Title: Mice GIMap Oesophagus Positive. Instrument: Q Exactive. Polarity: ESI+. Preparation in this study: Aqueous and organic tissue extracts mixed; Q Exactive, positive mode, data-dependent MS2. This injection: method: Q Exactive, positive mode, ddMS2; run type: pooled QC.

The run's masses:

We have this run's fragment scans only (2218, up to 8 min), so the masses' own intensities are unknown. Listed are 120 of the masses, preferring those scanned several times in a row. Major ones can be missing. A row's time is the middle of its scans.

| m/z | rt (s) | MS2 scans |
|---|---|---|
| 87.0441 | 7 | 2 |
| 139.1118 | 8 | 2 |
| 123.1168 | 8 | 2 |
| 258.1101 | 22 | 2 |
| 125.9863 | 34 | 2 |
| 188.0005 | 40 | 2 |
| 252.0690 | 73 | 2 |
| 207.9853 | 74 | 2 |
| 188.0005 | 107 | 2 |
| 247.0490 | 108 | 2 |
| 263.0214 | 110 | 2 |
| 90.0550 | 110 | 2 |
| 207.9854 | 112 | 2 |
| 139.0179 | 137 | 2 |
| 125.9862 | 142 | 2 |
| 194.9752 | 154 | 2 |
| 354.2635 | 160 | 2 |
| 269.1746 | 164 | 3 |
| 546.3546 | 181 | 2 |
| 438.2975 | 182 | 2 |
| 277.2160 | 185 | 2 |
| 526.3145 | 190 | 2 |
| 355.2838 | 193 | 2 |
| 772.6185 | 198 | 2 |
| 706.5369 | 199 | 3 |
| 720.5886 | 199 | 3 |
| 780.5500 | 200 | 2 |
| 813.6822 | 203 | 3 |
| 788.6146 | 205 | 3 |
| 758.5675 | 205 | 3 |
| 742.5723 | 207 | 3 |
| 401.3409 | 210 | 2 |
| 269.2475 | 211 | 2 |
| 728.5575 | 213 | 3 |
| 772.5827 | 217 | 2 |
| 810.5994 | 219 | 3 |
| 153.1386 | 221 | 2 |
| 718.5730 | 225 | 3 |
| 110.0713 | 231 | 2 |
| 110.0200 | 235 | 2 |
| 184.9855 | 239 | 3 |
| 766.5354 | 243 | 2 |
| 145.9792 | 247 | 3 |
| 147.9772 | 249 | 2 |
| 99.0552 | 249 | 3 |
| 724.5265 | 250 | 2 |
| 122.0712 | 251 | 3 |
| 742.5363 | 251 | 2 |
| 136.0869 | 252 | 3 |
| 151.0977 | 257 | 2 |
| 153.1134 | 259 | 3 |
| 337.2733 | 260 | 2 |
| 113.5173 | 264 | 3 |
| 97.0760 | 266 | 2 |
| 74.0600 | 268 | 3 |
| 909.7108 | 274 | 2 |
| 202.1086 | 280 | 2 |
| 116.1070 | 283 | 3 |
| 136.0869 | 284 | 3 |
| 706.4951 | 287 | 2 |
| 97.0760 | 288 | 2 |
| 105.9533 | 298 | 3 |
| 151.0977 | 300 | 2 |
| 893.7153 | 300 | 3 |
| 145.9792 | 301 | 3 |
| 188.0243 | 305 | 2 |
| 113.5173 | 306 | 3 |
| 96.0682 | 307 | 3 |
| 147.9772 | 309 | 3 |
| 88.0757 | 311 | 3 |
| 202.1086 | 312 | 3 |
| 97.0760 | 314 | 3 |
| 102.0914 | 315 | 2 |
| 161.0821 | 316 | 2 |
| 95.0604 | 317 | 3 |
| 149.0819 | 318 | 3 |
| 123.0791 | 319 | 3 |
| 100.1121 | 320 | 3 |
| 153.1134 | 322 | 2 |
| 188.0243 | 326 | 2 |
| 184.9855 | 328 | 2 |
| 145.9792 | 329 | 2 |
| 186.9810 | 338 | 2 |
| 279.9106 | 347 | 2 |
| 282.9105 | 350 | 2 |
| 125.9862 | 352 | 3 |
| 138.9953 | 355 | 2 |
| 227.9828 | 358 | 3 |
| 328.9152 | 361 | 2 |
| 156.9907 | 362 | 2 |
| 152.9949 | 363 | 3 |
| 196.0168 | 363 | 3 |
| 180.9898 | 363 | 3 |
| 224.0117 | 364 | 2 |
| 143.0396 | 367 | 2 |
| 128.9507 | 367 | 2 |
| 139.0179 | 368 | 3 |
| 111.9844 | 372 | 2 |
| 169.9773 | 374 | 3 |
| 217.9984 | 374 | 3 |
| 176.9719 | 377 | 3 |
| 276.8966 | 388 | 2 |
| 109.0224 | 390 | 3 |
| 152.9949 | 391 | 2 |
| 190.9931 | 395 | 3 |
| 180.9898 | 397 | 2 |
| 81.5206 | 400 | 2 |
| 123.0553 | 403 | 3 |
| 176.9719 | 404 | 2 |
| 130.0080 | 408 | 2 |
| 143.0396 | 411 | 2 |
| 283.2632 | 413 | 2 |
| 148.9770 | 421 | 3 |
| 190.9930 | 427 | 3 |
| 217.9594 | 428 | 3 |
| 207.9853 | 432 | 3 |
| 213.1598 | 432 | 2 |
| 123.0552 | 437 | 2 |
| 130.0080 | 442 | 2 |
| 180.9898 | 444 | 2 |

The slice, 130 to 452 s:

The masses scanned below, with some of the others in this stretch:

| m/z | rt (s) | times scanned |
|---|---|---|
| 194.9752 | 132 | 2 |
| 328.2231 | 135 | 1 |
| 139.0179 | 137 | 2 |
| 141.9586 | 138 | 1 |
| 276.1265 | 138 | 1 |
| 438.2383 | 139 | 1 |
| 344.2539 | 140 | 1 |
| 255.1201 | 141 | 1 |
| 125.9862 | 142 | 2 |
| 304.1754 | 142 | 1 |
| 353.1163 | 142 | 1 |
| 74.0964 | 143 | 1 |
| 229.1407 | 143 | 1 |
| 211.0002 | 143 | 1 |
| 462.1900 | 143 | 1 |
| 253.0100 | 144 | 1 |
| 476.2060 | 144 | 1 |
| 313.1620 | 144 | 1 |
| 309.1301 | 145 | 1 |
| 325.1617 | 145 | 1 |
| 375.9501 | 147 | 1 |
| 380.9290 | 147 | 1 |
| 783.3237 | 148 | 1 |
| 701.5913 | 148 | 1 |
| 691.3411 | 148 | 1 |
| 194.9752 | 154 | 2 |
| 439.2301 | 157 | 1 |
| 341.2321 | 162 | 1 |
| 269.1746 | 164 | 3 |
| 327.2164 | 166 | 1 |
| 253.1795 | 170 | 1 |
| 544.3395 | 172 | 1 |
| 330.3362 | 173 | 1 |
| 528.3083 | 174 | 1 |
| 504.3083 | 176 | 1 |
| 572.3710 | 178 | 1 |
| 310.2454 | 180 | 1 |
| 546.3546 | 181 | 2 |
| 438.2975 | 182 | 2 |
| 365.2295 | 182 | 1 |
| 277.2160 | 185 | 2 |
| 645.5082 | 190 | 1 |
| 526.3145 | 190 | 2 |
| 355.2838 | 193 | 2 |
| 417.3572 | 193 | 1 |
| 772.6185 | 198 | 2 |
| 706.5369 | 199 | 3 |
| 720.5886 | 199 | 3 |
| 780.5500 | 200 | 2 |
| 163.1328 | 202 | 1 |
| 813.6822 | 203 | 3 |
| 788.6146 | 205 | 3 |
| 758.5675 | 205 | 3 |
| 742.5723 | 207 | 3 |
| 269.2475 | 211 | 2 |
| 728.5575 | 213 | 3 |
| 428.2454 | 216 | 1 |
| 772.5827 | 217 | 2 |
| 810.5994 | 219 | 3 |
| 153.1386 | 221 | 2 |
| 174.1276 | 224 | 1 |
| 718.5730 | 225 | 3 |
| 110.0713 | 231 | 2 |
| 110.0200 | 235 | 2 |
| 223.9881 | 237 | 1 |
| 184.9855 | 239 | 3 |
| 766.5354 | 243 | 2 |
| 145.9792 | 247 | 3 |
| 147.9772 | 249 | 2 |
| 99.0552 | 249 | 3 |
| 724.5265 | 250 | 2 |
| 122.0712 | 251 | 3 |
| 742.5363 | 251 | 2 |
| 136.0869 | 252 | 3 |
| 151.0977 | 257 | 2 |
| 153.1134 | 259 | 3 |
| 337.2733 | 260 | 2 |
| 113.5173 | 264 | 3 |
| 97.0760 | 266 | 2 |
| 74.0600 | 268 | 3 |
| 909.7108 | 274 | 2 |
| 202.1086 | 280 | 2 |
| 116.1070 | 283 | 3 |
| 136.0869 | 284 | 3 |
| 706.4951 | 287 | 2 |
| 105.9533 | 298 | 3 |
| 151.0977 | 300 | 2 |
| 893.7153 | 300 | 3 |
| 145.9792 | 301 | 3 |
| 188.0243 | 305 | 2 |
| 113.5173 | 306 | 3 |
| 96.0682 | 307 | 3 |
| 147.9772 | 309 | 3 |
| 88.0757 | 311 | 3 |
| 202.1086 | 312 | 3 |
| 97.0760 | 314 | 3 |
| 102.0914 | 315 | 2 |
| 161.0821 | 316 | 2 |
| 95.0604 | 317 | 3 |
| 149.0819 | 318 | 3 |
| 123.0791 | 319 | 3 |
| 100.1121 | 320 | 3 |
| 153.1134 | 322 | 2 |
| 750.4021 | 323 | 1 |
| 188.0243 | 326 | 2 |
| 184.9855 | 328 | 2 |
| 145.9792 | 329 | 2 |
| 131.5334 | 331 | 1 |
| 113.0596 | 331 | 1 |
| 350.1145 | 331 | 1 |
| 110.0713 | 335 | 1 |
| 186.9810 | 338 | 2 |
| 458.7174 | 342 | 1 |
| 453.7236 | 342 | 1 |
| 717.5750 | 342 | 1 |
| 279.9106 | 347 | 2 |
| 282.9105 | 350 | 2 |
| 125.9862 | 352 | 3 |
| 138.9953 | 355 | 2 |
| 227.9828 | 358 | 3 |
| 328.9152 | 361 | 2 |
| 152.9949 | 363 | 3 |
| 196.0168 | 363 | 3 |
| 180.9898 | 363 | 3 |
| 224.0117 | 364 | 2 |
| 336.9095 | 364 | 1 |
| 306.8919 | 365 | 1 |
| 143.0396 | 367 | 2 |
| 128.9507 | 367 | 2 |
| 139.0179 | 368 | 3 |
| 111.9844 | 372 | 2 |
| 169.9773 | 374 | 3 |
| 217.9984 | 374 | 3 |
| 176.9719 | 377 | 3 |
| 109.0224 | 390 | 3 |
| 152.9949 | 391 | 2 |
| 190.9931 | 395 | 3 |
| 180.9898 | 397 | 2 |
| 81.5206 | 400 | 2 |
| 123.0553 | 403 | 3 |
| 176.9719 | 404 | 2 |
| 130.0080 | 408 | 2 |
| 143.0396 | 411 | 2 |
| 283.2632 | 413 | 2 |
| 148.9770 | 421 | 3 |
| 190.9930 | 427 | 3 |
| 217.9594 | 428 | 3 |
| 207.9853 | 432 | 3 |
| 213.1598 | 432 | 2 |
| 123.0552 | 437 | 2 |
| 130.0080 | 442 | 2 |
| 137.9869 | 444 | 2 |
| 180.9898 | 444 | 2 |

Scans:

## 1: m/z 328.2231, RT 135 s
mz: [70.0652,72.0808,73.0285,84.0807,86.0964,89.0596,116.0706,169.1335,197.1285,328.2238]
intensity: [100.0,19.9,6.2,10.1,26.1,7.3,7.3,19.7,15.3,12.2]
Ion C16H30N3O4+, likely [M+H]+ of C16H29N3O4; structure open. Confidence 0.94.
Peaks:
70.0652 C4H8N+
72.0808 C4H10N+
73.0285 C3H5O2+
84.0807 C5H10N+
86.0964 C5H12N+
116.0706 C5H10NO2+
169.1335 C9H17N2O+
197.1285 C10H17N2O2+
328.2238 C16H30N3O4+ precursor
Possible structures for C16H29N3O4 [M+H]+ (probability):
Ile-Pro-Val, CCC(C)C(N)C(=O)N1CCCC1C(=O)NC(C(=O)O)C(C)C, p=28%
Leu-Pro-Val, CC(C)CC(N)C(=O)N1CCCC1C(=O)NC(C(=O)O)C(C)C, p=10%
CCC(C)C(NC(=O)C1CCCN1C(=O)C(N)C(C)C)C(=O)O, p=3%
none of these, p=59%

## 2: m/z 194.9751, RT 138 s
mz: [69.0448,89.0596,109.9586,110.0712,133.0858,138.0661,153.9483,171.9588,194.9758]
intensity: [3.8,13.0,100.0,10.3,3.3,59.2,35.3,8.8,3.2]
No confident formula. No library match.

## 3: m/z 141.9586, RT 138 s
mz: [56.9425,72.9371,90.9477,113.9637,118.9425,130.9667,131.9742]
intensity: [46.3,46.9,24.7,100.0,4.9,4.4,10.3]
Likely inorganic or metal-containing ion. Confidence 0.80.

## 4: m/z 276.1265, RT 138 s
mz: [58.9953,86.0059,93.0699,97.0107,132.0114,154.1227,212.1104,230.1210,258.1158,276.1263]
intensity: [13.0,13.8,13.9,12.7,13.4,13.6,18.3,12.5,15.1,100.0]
Tentatively 2-(7-carboxyheptyl)-1,3-thiazolidine-4-carboxylic acid, O=C(O)CCCCCCCC1NC(C(=O)O)CS1 (C12H21NO4S, [M+H]+). Confidence 0.68. Likely class: Carboxylic acids and derivatives.
Peaks:
58.9953 C2H3S+
86.0059 C3H4NS+
93.0699 C7H9+
97.0107 C5H5S+
132.0114 C4H6NO2S+
154.1227 C9H16NO+
212.1104 C11H18NOS+ (loss of CH2O2 + H2O)
230.1210 C11H20NO2S+ (loss of CH2O2)
258.1158 C12H20NO3S+ (loss of H2O)
276.1263 C12H22NO4S+ precursor
Possible structures for C12H21NO4S [M+H]+ (probability):
2-(7-carboxyheptyl)-1,3-thiazolidine-4-carboxylic acid, O=C(O)CCCCCCCC1NC(C(=O)O)CS1, p=68%
none of these, p=32%

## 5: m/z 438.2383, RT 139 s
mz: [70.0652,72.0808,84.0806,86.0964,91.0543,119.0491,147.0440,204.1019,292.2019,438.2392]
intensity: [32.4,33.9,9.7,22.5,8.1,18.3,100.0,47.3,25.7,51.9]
Tentatively Dicoumaroyl Spermidine, O=C(C=Cc1ccc(O)cc1)NCCCCNCCCNC(=O)C=Cc1ccc(O)cc1 (C25H31N3O4, [M+H]+). Confidence 0.51.
Peaks:
70.0652 C4H8N+
72.0808 C4H10N+
84.0806 C5H10N+
86.0964 C5H12N+
91.0543 C7H7+
119.0491 C8H7O+
147.0440 C9H7O2+
204.1019 C12H14NO2+
292.2019 C16H26N3O2+
438.2392 C25H32N3O4+ precursor
Possible structures for C25H31N3O4 [M+H]+ (probability):
Dicoumaroyl Spermidine, O=C(C=Cc1ccc(O)cc1)NCCCCNCCCNC(=O)C=Cc1ccc(O)cc1, p=51%
O=C1CC(c2ccc(O)cc2)NCCCN(C(=O)C=Cc2ccc(O)cc2)CCCCN1, p=9%
O=C1CC(c2ccc(O)cc2)NCCCCN(C(=O)C=Cc2ccc(O)cc2)CCCN1 (in silico), p=3%
none of these, p=37%

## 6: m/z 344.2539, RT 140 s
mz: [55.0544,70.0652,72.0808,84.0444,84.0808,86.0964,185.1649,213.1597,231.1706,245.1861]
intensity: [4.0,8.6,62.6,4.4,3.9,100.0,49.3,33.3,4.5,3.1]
Ion C17H34N3O4+, likely [M+H]+ of C17H33N3O4; structure open. Confidence 0.99. Likely class: Polypeptides.
Peaks:
70.0652 C4H8N+
72.0808 C4H10N+
84.0444 C4H6NO+
86.0964 C5H12N+
185.1649 C10H21N2O+
213.1597 C11H21N2O2+
231.1706 C11H23N2O3+
Possible structures for C17H33N3O4 [M+H]+ (probability):
Val-Ile-Ile, CCC(C)C(NC(=O)C(NC(=O)C(N)C(C)C)C(C)CC)C(=O)O, p=6%
Val-Ile-Leu, CCC(C)C(NC(=O)C(N)C(C)C)C(=O)NC(CC(C)C)C(=O)O, p=4%
Val-Leu-Ile, CCC(C)C(NC(=O)C(CC(C)C)NC(=O)C(N)C(C)C)C(=O)O, p=3%
none of these, p=87%

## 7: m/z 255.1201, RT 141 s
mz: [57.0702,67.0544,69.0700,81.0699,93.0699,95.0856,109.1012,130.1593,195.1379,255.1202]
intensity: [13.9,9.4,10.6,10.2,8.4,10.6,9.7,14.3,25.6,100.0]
Tentative composition C11H20NaO5+. The call may need more than this one scan. Confidence 0.73.
Peaks:
57.0702 C4H9+
67.0544 C5H7+
69.0700 C5H9+
81.0699 C6H9+
93.0699 C7H9+
95.0856 C7H11+
109.1012 C8H13+
255.1202 C11H20NaO5+ precursor

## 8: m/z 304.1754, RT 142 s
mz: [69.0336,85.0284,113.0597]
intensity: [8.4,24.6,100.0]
Ion formula C14H26NO6+; adduct and structure open. Confidence 0.99.
Peaks:
69.0336 C4H5O+
85.0284 C4H5O2+
113.0597 C6H9O2+

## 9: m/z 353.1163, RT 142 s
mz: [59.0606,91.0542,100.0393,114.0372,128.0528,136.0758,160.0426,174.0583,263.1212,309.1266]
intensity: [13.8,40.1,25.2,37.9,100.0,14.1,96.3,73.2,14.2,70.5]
Tentatively Benzylpenicilloic acid, CC1(C)SC(C(NC(=O)Cc2ccccc2)C(=O)O)NC1C(=O)O (C16H20N2O5S, [M+H]+). Confidence 0.70. Likely class: Carboxylic acids and derivatives.
Peaks:
59.0606 C2H7N2+
91.0542 C7H7+
100.0393 C4H6NO2+
114.0372 C5H8NS+
128.0528 C6H10NS+
136.0758 C8H10NO+
160.0426 C6H10NO2S+
174.0583 C7H12NO2S+
263.1212 C14H19N2OS+ (loss of C2H2O4)
309.1266 C15H21N2O3S+ (loss of CO2)
Possible structures for C16H20N2O5S [M+H]+ (probability):
Benzylpenicilloic acid, CC1(C)SC(C(NC(=O)Cc2ccccc2)C(=O)O)NC1C(=O)O, p=70%
CC1(C)C(C(=O)O)N2C(=O)C(NC(=O)Cc3ccccc3)C2[SH]1O, p=7%
none of these, p=23%

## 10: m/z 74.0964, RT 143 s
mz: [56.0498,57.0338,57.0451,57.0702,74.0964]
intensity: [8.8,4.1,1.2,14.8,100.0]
Ion formula C4H12N+; adduct and structure open. Confidence 1.00. Likely class: Organonitrogen compounds.
Peaks:
57.0702 C4H9+ (loss of NH3)
74.0964 C4H12N+ precursor

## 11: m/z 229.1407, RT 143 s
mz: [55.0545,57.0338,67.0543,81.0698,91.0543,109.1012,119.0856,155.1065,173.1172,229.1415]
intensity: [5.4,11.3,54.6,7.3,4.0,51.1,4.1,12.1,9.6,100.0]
Ion C10H22NaO4+, likely [M+Na]+ of C10H22O4; structure open. Confidence 0.90. Likely class: Organooxygen compounds. This ion alone may not settle the call.
Peaks:
55.0545 C4H7+
57.0338 C3H5O+
67.0543 C5H7+
81.0698 C6H9+
91.0543 C7H7+
109.1012 C8H13+
119.0856 C9H11+
155.1065 C9H15O2+
173.1172 C9H17O3+
229.1415 C10H22NaO4+ precursor

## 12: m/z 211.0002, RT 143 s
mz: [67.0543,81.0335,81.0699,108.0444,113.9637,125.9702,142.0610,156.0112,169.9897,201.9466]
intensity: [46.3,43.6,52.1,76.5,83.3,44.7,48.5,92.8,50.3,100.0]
No confident formula. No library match.

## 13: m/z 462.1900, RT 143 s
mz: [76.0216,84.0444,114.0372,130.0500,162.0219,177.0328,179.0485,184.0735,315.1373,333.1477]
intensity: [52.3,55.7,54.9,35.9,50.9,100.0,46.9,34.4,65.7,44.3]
Precursor loses C5H7NO3 to 333.1477. Ranked ion formulas (unconfirmed): C19H32N3O8S+ 0.56. If right, neutral C19H31N3O8S, [M+H]+. Under C19H32N3O8S+: peaks explained: 333.1477 C14H25N2O5S+, 315.1373 C14H23N2O4S+, 162.0219 C5H8NO3S+, 130.0500 C5H8NO3+, 114.0372 C5H8NS+, 84.0444 C4H6NO+, 76.0216 C2H6NS+. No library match.

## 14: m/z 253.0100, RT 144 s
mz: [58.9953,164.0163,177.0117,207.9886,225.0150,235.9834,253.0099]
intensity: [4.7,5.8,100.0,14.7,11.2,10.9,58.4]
Tentatively Oc1ccc2nc(C3=NC(O)CS3)sc2c1 (C10H8N2O2S2, [M+H]+). Confidence 0.62. Likely class: Benzothiazoles.
Peaks:
58.9953 C2H3S+
164.0163 C8H6NOS+ (loss of C2H3NOS)
177.0117 C8H5N2OS+ (loss of C2H4OS)
207.9886 C9H6NOS2+ (loss of CH3NO)
225.0150 C9H9N2OS2+ (loss of CO)
235.9834 C10H6NO2S2+ (loss of NH3)
253.0099 C10H9N2O2S2+ precursor
Possible structures for C10H8N2O2S2 [M+H]+ (probability):
Oc1ccc2nc(C3=NC(O)CS3)sc2c1, p=62%
Oc1cccc2sc(C3=NC(O)CS3)nc12 (in silico), p=3%
none of these, p=35%

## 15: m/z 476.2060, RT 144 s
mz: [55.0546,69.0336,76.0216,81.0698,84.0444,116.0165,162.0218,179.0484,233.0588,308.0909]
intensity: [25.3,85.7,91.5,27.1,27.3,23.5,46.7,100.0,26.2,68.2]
Tentative composition C20H34N3O8S+. Confidence 0.69. Likely class: Carboxylic acids and derivatives.
Peaks:
55.0546 C4H7+
69.0336 C4H5O+
76.0216 C2H6NS+
81.0698 C6H9+
84.0444 C4H6NO+
116.0165 C4H6NOS+
162.0218 C5H8NO3S+
308.0909 C10H18N3O6S+
Possible structures for C20H33N3O8S [M+H]+ (probability):
CCCCCC1OC1C(CC=O)SCC(NC(=O)CCC(N)C(=O)O)C(=O)NCC(=O)O (in silico), p=7%
CCCCCC(O)C(C=CC=O)SCC(NC(=O)CCC(N)C(=O)O)C(=O)NCC(=O)O (in silico), p=4%
none of these, p=89%

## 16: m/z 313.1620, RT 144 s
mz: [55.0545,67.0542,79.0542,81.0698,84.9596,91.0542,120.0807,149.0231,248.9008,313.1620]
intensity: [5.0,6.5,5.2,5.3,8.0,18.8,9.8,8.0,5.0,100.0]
Small ions: 120.0807 C8H10N+, 91.0542 C7H7+, 81.0698 C6H9+, 79.0542 C6H7+, 67.0542 C5H7+, 55.0545 C4H7+. Often a marker: 120.0807 (phenylalanine immonium), 91.0542 (benzyl or tropylium); isomers are possible. No confident formula. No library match.

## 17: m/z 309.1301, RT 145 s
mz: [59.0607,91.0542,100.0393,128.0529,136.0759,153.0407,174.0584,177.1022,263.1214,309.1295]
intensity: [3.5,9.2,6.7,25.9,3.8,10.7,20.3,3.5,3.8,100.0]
Ion formula C14H22NaO6+; adduct and structure open. This ion alone may not settle the call.

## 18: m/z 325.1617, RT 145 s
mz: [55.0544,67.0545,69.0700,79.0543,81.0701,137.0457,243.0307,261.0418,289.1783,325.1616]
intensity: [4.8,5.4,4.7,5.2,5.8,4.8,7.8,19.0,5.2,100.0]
Small ions: 137.0457 C5H5N4O+, 81.0701 C6H9+, 79.0543 C6H7+, 69.0700 C5H9+, 67.0545 C5H7+, 55.0544 C4H7+. No confident formula. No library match.

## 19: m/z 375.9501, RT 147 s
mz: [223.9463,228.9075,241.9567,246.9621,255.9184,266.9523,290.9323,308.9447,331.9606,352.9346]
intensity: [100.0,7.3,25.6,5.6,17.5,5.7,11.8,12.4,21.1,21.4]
Likely inorganic or metal-containing ion. Confidence 0.80.

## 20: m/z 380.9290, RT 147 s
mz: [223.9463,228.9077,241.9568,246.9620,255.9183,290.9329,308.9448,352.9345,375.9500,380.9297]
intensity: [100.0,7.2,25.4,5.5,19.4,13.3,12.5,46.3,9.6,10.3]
Likely inorganic or metal-containing ion. Confidence 0.80.

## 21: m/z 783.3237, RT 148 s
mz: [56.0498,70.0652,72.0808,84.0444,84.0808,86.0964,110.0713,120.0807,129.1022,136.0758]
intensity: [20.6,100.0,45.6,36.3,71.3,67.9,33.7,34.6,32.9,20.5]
Small ions: 136.0758 C8H10NO+, 129.1022 C6H13N2O+, 120.0807 C8H10N+, 110.0713 C5H8N3+, 86.0964 C5H12N+, 84.0808 C5H10N+, 84.0444 C4H6NO+, 72.0808 C4H10N+, 70.0652 C4H8N+, 56.0498 C3H6N+. Often a marker: 136.0758 (tyrosine immonium), 120.0807 (phenylalanine immonium), 110.0713 (histidine immonium); isomers are possible. No confident formula. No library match.

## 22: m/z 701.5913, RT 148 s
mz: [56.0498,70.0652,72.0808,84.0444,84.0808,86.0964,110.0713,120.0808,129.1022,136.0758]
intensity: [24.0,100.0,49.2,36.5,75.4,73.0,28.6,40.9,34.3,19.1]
Small ions: 136.0758 C8H10NO+, 129.1022 C6H13N2O+, 120.0808 C8H10N+, 110.0713 C5H8N3+, 86.0964 C5H12N+, 84.0808 C5H10N+, 84.0444 C4H6NO+, 72.0808 C4H10N+, 70.0652 C4H8N+, 56.0498 C3H6N+. Often a marker: 136.0758 (tyrosine immonium), 120.0808 (phenylalanine immonium), 110.0713 (histidine immonium); isomers are possible. No confident formula. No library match.

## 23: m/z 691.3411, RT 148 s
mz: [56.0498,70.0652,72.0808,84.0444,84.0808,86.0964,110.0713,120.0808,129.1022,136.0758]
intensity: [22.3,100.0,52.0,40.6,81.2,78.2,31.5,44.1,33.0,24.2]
Small ions: 136.0758 C8H10NO+, 129.1022 C6H13N2O+, 120.0808 C8H10N+, 110.0713 C5H8N3+, 86.0964 C5H12N+, 84.0808 C5H10N+, 84.0444 C4H6NO+, 72.0808 C4H10N+, 70.0652 C4H8N+, 56.0498 C3H6N+. Often a marker: 136.0758 (tyrosine immonium), 120.0808 (phenylalanine immonium), 110.0713 (histidine immonium); isomers are possible. No confident formula. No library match.

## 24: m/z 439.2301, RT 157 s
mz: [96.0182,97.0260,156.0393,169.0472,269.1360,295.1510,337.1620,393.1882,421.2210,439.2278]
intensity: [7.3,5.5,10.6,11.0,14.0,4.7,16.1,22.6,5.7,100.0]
Ion C21H36NaO8+, likely [M+Na]+ of C21H36O8; structure open. Confidence 0.94.
Peaks:
97.0260 C3H6NaO2+
169.0472 C6H10NaO4+
269.1360 C12H22NaO5+
295.1510 C14H24NaO5+
337.1620 C16H26NaO6+
393.1882 C19H30NaO7+ (loss of C2H6O)
421.2210 C21H34NaO7+ (loss of H2O)
439.2278 C21H36NaO8+ precursor

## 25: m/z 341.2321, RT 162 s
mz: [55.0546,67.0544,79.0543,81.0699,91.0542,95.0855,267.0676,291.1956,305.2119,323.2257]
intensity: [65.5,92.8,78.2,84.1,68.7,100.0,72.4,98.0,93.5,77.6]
Ion formula C19H33O5+; adduct and structure open. Confidence 1.00.
Peaks:
55.0546 C4H7+
67.0544 C5H7+
79.0543 C6H7+
81.0699 C6H9+
91.0542 C7H7+
95.0855 C7H11+
291.1956 C18H27O3+
305.2119 C19H29O3+ (loss of 2 H2O)

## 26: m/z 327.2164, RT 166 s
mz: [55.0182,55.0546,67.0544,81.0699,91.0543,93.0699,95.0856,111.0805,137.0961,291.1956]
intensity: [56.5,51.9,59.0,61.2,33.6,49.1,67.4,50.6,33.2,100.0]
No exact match. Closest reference: FA 18:2;O3 ([M+H-H2O]+ 311.2217), shifted by +15.9949 (+O). 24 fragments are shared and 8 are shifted. That gives C18H31O5+. Treat the relationship as a lead only.
Peaks:
55.0546 C4H7+
67.0544 C5H7+
81.0699 C6H9+
91.0543 C7H7+
93.0699 C7H9+
95.0856 C7H11+
111.0805 C7H11O+
137.0961 C9H13O+
291.1956 C18H27O3+ (loss of 2 H2O)

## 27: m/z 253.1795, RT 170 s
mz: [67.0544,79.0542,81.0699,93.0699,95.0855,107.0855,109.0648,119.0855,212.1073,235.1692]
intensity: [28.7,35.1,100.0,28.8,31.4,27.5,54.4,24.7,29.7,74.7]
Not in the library, but it fragments like FA 18:3;O offset by -42.0470 = -C3H6. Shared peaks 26, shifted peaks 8. So [M+H]+ of C15H24O3. The scaffold is a hypothesis.
Peaks:
67.0544 C5H7+
79.0542 C6H7+
81.0699 C6H9+
93.0699 C7H9+
95.0855 C7H11+
107.0855 C8H11+
109.0648 C7H9O+
119.0855 C9H11+
235.1692 C15H23O2+ (loss of H2O)

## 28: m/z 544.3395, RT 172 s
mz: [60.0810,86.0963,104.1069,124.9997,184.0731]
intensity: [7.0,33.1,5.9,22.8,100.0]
Ion formula C26H52NNaO7P+; adduct and structure open. Confidence 0.91. Likely class: Glycerophospholipids. This ion alone may not settle the call.
Peaks:
60.0810 C3H10N+
86.0963 C5H12N+
104.1069 C5H14NO+

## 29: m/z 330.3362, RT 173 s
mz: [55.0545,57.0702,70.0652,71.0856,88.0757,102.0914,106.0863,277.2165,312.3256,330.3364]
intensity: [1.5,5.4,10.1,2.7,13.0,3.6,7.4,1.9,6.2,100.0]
Level 3: related to the [M+H]+ ion of 2,2'-(Tetradecylimino)diethanol, CCCCCCCCCCCCCCN(CCO)CCO, with +C2H4 (+28.0313 Da). (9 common, 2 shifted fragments) Ion C20H44NO2+, neutral C20H43NO2. Probably C2H4 more (chain two carbons longer, or two methyls); the site is not known. The formula is firmer than the structure.
Peaks:
55.0545 C4H7+
57.0702 C4H9+
70.0652 C4H8N+
71.0856 C5H11+
88.0757 C4H10NO+
102.0914 C5H12NO+
106.0863 C4H12NO2+
312.3256 C20H42NO+ (loss of H2O)
330.3364 C20H44NO2+ precursor

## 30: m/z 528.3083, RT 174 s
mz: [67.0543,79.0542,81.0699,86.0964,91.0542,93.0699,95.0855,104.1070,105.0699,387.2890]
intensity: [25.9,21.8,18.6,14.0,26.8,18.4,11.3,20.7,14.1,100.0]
Ion formula C27H47NO7P+; adduct and structure open. Confidence 0.99. Likely class: Glycerophospholipids.
Peaks:
67.0543 C5H7+
79.0542 C6H7+
81.0699 C6H9+
86.0964 C5H12N+
91.0542 C7H7+
93.0699 C7H9+
95.0855 C7H11+
104.1070 C5H14NO+
105.0699 C8H9+
387.2890 C25H39O3+

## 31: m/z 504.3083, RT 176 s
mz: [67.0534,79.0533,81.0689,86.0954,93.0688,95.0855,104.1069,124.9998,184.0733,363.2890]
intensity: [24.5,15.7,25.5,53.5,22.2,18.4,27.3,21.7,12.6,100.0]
Ion formula C25H47NO7P+; adduct and structure open. Confidence 1.00. Likely class: Glycerophospholipids.
Peaks:
67.0534 C5H7+
79.0533 C6H7+
81.0689 C6H9+
95.0855 C7H11+
104.1069 C5H14NO+
124.9998 C2H6O4P+
184.0733 C5H15NO4P+
363.2890 C23H39O3+

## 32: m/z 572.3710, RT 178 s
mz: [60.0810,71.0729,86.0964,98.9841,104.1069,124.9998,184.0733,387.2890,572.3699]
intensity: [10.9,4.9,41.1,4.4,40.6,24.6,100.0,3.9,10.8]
Ion formula C28H56NNaO7P+; adduct and structure open. Confidence 0.91. Likely class: Glycerophospholipids. This ion alone may not settle the call.
Peaks:
60.0810 C3H10N+
86.0964 C5H12N+
104.1069 C5H14NO+
572.3699 C28H56NNaO7P+ precursor

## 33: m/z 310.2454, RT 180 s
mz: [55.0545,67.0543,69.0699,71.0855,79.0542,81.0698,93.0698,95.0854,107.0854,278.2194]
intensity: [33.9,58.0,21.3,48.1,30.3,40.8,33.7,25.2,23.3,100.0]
Tentative composition C19H33O3+. The selected precursor is its M+1 isotope peak. Confidence 0.88.

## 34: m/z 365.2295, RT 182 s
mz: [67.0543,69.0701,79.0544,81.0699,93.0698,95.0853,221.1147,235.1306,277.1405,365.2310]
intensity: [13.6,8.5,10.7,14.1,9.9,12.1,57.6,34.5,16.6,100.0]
Ion C19H34NaO5+, likely [M+Na]+ of C19H34O5; structure open. Confidence 0.98.
Peaks:
67.0543 C5H7+
69.0701 C5H9+
79.0544 C6H7+
81.0699 C6H9+
93.0698 C7H9+
95.0853 C7H11+
221.1147 C11H18NaO3+
235.1306 C12H20NaO3+
277.1405 C14H22NaO4+ (loss of C5H12O)
365.2310 C19H34NaO5+ precursor

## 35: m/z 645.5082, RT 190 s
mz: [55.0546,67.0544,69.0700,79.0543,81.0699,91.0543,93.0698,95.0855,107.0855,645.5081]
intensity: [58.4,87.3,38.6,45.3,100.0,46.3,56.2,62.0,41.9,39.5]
Tentative composition C40H69O6+. Confidence 0.69.
Peaks:
55.0546 C4H7+
67.0544 C5H7+
69.0700 C5H9+
79.0543 C6H7+
81.0699 C6H9+
91.0543 C7H7+
93.0698 C7H9+
95.0855 C7H11+
107.0855 C8H11+
645.5081 C40H69O6+ precursor

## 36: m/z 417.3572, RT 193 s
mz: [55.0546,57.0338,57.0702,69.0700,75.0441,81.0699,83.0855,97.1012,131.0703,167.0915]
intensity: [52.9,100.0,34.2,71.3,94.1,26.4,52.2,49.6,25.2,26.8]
Ion C24H49O5+, likely [M+H]+ of C24H48O5; structure open. Confidence 0.87. Likely class: Glycerolipids.
Peaks:
55.0546 C4H7+
57.0338 C3H5O+
57.0702 C4H9+
69.0700 C5H9+
75.0441 C3H7O2+
81.0699 C6H9+
83.0855 C6H11+
97.1012 C7H13+
131.0703 C6H11O3+
167.0915 C6H15O5+
Possible structures for C24H48O5 [M+H]+ (probability):
CCCCCCCCC=CCCCCCCCCOCC(O)COCC(O)CO, p=44%
CCCCCCCCC=CCCCCCCCCOC(CO)COCC(O)CO, p=12%
none of these, p=44%

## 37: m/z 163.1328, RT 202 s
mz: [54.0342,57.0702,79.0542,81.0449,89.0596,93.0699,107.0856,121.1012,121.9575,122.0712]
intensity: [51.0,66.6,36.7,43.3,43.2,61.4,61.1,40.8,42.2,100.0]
Ion C8H19O3+, likely [M+H]+ of C8H18O3; structure open.

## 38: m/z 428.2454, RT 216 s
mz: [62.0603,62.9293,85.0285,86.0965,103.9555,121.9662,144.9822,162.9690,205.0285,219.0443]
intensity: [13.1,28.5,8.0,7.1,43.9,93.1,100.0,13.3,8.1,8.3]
Small ions: 86.0965 C5H12N+, 85.0285 C4H5O2+, 62.0603 C2H8NO+. No confident formula. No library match.

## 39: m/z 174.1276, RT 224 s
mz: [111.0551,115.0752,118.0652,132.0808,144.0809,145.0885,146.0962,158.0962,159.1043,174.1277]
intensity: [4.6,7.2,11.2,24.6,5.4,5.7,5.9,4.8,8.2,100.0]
[M+H]+ of C12H15N, probably 2,2,4-Trimethyl-1,2-dihydroquinoline, CC1=CC(C)(C)Nc2ccccc21. Confidence 0.85. Likely class: Quinolines and derivatives.
Peaks:
118.0652 C8H8N+ (loss of C4H8)
132.0808 C9H10N+ (loss of C3H6)
144.0809 C10H10N+ (loss of C2H6)
145.0885 C10H11N+•
146.0962 C10H12N+ (loss of C2H4)
158.0962 C11H12N+ (loss of CH4)
159.1043 C11H13N+•
174.1277 C12H16N+ precursor
Possible structures for C12H15N [M+H]+ (probability):
2,2,4-Trimethyl-1,2-dihydroquinoline, CC1=CC(C)(C)Nc2ccccc21, p=85%
none of these, p=15%

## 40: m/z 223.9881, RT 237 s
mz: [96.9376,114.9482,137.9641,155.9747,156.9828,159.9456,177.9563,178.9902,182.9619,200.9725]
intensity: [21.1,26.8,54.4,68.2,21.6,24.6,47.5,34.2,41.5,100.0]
Likely inorganic or metal-containing ion. Confidence 0.80.

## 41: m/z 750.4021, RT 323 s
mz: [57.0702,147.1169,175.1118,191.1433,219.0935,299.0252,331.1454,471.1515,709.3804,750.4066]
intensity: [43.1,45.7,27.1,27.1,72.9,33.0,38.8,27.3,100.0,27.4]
Small ions: 147.1169 C11H15+, 57.0702 C4H9+. No confident formula. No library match.

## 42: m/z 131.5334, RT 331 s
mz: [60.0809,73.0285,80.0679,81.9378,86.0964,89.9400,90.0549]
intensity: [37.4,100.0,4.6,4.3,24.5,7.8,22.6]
No confident formula. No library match.

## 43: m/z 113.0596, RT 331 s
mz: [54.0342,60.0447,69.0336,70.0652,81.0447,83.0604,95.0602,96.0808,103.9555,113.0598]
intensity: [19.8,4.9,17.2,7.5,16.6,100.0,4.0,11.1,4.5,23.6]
Tentative composition C6H9O2+. The call may need more than this one scan. Some main peaks are unassigned, so the spectrum may be mixed.

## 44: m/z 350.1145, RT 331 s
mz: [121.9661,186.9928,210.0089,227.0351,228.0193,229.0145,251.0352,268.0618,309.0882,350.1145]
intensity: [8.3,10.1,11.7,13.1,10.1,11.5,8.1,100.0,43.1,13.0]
Ranked ion formulas (unconfirmed): C14H21N3NaO4S+ 0.09. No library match.

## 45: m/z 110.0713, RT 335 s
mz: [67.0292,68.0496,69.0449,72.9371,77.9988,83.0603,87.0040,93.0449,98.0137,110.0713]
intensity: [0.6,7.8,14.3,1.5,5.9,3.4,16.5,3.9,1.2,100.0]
Ion formula C5H8N3+; adduct and structure open. Confidence 1.00.
Peaks:
68.0496 C4H6N+ (loss of CH2N2)
69.0449 C3H5N2+ (loss of C2H3N)
83.0603 C4H7N2+ (loss of HCN)
93.0449 C5H5N2+ (loss of NH3)
110.0713 C5H8N3+ precursor

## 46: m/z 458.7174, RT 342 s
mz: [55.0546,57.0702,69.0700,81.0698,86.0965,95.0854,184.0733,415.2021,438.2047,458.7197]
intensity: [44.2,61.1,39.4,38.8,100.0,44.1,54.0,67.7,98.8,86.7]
Small ions: 95.0854 C7H11+, 86.0965 C5H12N+, 81.0698 C6H9+, 69.0700 C5H9+, 57.0702 C4H9+, 55.0546 C4H7+. No confident formula. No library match.

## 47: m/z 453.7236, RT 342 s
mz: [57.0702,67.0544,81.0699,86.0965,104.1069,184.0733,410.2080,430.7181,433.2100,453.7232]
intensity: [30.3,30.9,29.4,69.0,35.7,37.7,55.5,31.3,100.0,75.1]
Small ions: 104.1069 C5H14NO+, 86.0965 C5H12N+, 81.0699 C6H9+, 67.0544 C5H7+, 57.0702 C4H9+. Often a marker: 104.1069 (choline); isomers are possible. No confident formula. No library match.

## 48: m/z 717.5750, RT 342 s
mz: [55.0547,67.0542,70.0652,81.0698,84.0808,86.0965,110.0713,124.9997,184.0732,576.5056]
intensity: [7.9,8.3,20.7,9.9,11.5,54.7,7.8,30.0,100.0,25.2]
Small ions: 110.0713 C5H8N3+, 86.0965 C5H12N+, 84.0808 C5H10N+, 81.0698 C6H9+, 70.0652 C4H8N+, 67.0542 C5H7+, 55.0547 C4H7+. Often a marker: 70.0652 (proline immonium); isomers are possible. No confident formula. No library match.

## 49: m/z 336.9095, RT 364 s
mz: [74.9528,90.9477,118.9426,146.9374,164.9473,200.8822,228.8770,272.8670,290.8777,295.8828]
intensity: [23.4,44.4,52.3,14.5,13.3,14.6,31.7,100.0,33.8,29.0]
Likely inorganic or metal-containing ion. Confidence 0.80.

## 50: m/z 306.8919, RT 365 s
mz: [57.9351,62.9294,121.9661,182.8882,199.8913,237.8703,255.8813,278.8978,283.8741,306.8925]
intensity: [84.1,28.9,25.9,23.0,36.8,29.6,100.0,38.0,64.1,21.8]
Likely inorganic or metal-containing ion. Confidence 0.80.

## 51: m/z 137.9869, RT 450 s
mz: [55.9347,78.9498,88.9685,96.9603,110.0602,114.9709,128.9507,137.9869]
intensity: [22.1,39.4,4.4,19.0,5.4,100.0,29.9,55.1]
Reads as iron adduct ion (FeC4H6N2+). Confidence 0.97.

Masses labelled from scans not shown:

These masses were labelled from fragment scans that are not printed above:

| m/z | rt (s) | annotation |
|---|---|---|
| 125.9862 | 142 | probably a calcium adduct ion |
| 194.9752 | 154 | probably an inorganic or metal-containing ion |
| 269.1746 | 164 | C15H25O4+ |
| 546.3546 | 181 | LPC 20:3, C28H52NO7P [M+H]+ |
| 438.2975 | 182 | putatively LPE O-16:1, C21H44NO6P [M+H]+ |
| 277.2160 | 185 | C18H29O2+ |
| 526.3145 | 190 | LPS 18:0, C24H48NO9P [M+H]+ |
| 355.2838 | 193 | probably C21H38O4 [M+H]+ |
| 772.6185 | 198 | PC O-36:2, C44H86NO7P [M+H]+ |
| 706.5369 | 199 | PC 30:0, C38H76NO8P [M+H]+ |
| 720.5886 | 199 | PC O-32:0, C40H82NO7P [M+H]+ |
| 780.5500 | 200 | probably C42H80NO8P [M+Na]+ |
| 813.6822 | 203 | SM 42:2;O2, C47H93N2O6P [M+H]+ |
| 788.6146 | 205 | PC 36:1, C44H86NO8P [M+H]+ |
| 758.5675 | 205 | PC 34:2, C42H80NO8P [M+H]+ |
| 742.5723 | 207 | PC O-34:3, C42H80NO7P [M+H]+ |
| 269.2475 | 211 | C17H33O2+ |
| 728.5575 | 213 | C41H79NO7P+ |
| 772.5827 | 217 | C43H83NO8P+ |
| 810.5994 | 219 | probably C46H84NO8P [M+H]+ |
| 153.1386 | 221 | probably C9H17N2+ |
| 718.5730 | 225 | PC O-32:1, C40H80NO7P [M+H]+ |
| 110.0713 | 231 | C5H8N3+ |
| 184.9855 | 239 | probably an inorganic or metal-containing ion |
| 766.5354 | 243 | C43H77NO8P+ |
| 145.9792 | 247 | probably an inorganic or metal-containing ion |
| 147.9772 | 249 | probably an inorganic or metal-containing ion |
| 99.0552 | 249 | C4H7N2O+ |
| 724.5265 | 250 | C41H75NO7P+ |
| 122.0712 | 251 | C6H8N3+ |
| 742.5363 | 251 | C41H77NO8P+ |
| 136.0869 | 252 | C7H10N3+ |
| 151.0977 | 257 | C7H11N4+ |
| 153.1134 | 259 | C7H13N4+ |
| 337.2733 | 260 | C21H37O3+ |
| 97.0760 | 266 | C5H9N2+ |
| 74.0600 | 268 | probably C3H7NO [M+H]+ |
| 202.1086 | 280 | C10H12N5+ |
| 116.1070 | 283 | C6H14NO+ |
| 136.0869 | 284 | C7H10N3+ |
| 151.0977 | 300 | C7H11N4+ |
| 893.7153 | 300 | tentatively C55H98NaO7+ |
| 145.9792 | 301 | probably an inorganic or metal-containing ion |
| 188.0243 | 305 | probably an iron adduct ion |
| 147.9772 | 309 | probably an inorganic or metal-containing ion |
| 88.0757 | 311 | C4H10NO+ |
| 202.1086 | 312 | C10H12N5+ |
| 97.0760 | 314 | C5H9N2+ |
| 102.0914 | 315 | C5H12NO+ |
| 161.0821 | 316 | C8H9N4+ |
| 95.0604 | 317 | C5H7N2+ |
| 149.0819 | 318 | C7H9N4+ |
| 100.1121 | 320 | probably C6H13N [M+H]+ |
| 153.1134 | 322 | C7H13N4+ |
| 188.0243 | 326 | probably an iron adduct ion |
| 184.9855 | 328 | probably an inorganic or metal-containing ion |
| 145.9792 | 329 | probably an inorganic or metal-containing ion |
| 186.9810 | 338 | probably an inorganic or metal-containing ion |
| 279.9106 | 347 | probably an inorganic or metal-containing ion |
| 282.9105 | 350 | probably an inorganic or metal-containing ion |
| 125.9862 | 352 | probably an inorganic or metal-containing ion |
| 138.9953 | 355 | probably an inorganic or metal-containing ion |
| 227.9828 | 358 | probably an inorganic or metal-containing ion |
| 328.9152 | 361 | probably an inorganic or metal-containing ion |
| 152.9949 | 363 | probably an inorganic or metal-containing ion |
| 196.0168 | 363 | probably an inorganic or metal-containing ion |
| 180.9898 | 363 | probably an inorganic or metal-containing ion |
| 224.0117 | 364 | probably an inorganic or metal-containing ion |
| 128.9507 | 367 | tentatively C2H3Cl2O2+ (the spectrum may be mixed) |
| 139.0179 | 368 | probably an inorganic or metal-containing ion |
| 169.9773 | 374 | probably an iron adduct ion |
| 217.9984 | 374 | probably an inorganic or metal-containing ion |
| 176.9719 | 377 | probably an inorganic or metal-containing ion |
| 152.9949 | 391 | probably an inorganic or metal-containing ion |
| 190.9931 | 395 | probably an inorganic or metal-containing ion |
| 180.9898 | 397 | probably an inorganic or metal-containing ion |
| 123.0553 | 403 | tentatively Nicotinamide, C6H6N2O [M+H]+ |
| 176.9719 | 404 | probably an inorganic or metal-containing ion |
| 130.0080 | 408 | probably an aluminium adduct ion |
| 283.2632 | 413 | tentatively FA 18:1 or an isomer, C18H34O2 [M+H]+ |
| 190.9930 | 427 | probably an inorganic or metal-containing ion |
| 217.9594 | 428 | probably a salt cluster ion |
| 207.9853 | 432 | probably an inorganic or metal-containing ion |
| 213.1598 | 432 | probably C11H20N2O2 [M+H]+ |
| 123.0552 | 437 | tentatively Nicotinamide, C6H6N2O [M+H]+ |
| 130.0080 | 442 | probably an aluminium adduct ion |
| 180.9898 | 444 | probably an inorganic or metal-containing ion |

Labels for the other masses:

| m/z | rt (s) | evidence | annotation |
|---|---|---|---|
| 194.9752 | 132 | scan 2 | unlabelled |
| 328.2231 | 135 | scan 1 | probably C16H29N3O4 [M+H]+ |
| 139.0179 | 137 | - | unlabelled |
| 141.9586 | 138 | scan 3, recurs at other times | probably an inorganic or metal-containing ion (perhaps background, or a peak's tail) |
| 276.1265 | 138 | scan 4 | tentatively 2-(7-carboxyheptyl)-1,3-thiazolidine-4-carboxylic acid, C12H21NO4S [M+H]+ |
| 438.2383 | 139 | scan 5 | tentatively Dicoumaroyl Spermidine, C25H31N3O4 [M+H]+ |
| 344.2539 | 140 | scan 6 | probably C17H33N3O4 [M+H]+ |
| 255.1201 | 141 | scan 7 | tentatively C11H20NaO5+ |
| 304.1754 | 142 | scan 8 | C14H26NO6+ |
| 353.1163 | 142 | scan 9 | tentatively Benzylpenicilloic acid, C16H20N2O5S [M+H]+ |
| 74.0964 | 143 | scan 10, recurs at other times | C4H12N+ (perhaps background, or a peak's tail) |
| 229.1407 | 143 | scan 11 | probably C10H22O4 [M+Na]+ |
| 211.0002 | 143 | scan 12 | unlabelled |
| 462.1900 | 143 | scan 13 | unlabelled |
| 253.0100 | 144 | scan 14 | tentatively Oc1ccc2nc(C3=NC(O)CS3)sc2c1, C10H8N2O2S2 [M+H]+ |
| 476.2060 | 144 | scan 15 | tentatively C20H34N3O8S+ |
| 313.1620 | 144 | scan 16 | unlabelled |
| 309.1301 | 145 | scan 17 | probably C14H22NaO6+ |
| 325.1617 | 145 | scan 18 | unlabelled |
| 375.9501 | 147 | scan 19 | probably an inorganic or metal-containing ion |
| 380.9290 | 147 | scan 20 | probably an inorganic or metal-containing ion |
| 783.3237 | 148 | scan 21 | unlabelled |
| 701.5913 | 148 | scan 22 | unlabelled |
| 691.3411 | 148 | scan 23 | unlabelled |
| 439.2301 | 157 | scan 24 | probably C21H36O8 [M+Na]+ |
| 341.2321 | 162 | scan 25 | C19H33O5+ |
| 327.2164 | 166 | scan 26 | C18H31O5+ |
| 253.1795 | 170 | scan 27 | probably C15H24O3 [M+H]+ |
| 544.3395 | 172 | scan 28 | probably C26H52NNaO7P+ |
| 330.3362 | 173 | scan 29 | probably C20H43NO2 [M+H]+ |
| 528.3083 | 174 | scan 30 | C27H47NO7P+ |
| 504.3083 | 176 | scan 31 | C25H47NO7P+ |
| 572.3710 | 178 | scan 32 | probably C28H56NNaO7P+ |
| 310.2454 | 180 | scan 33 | perhaps an isotope peak of C19H33O3+ |
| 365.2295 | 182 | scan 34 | probably C19H34O5 [M+Na]+ |
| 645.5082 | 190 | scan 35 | tentatively C40H69O6+ |
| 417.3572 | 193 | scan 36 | probably C24H48O5 [M+H]+ |
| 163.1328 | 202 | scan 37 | probably C8H18O3 [M+H]+ |
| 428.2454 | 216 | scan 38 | unlabelled |
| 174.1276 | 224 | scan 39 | likely 2,2,4-Trimethyl-1,2-dihydroquinoline, C12H15N [M+H]+, usually a lab contaminant |
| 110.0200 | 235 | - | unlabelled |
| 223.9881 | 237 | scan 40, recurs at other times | probably an inorganic or metal-containing ion (perhaps background, or a peak's tail) |
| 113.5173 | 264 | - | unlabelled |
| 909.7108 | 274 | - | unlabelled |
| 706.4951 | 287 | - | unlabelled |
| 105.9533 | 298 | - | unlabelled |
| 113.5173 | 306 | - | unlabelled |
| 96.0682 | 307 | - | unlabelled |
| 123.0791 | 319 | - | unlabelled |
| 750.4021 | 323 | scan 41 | unlabelled |
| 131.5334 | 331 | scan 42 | unlabelled |
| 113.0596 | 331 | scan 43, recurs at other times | tentatively C6H9O2+ (the spectrum may be mixed) (perhaps background, or a peak's tail) |
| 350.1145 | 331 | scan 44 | unlabelled |
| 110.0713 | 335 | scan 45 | C5H8N3+ |
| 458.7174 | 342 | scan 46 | unlabelled |
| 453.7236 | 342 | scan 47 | unlabelled |
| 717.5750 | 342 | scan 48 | unlabelled |
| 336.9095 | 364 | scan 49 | probably an inorganic or metal-containing ion |
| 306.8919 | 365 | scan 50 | probably an inorganic or metal-containing ion |
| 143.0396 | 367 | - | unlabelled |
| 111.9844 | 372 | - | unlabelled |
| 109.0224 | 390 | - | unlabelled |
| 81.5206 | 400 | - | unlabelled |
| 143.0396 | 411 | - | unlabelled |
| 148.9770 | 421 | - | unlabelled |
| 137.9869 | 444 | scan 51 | probably an iron adduct ion |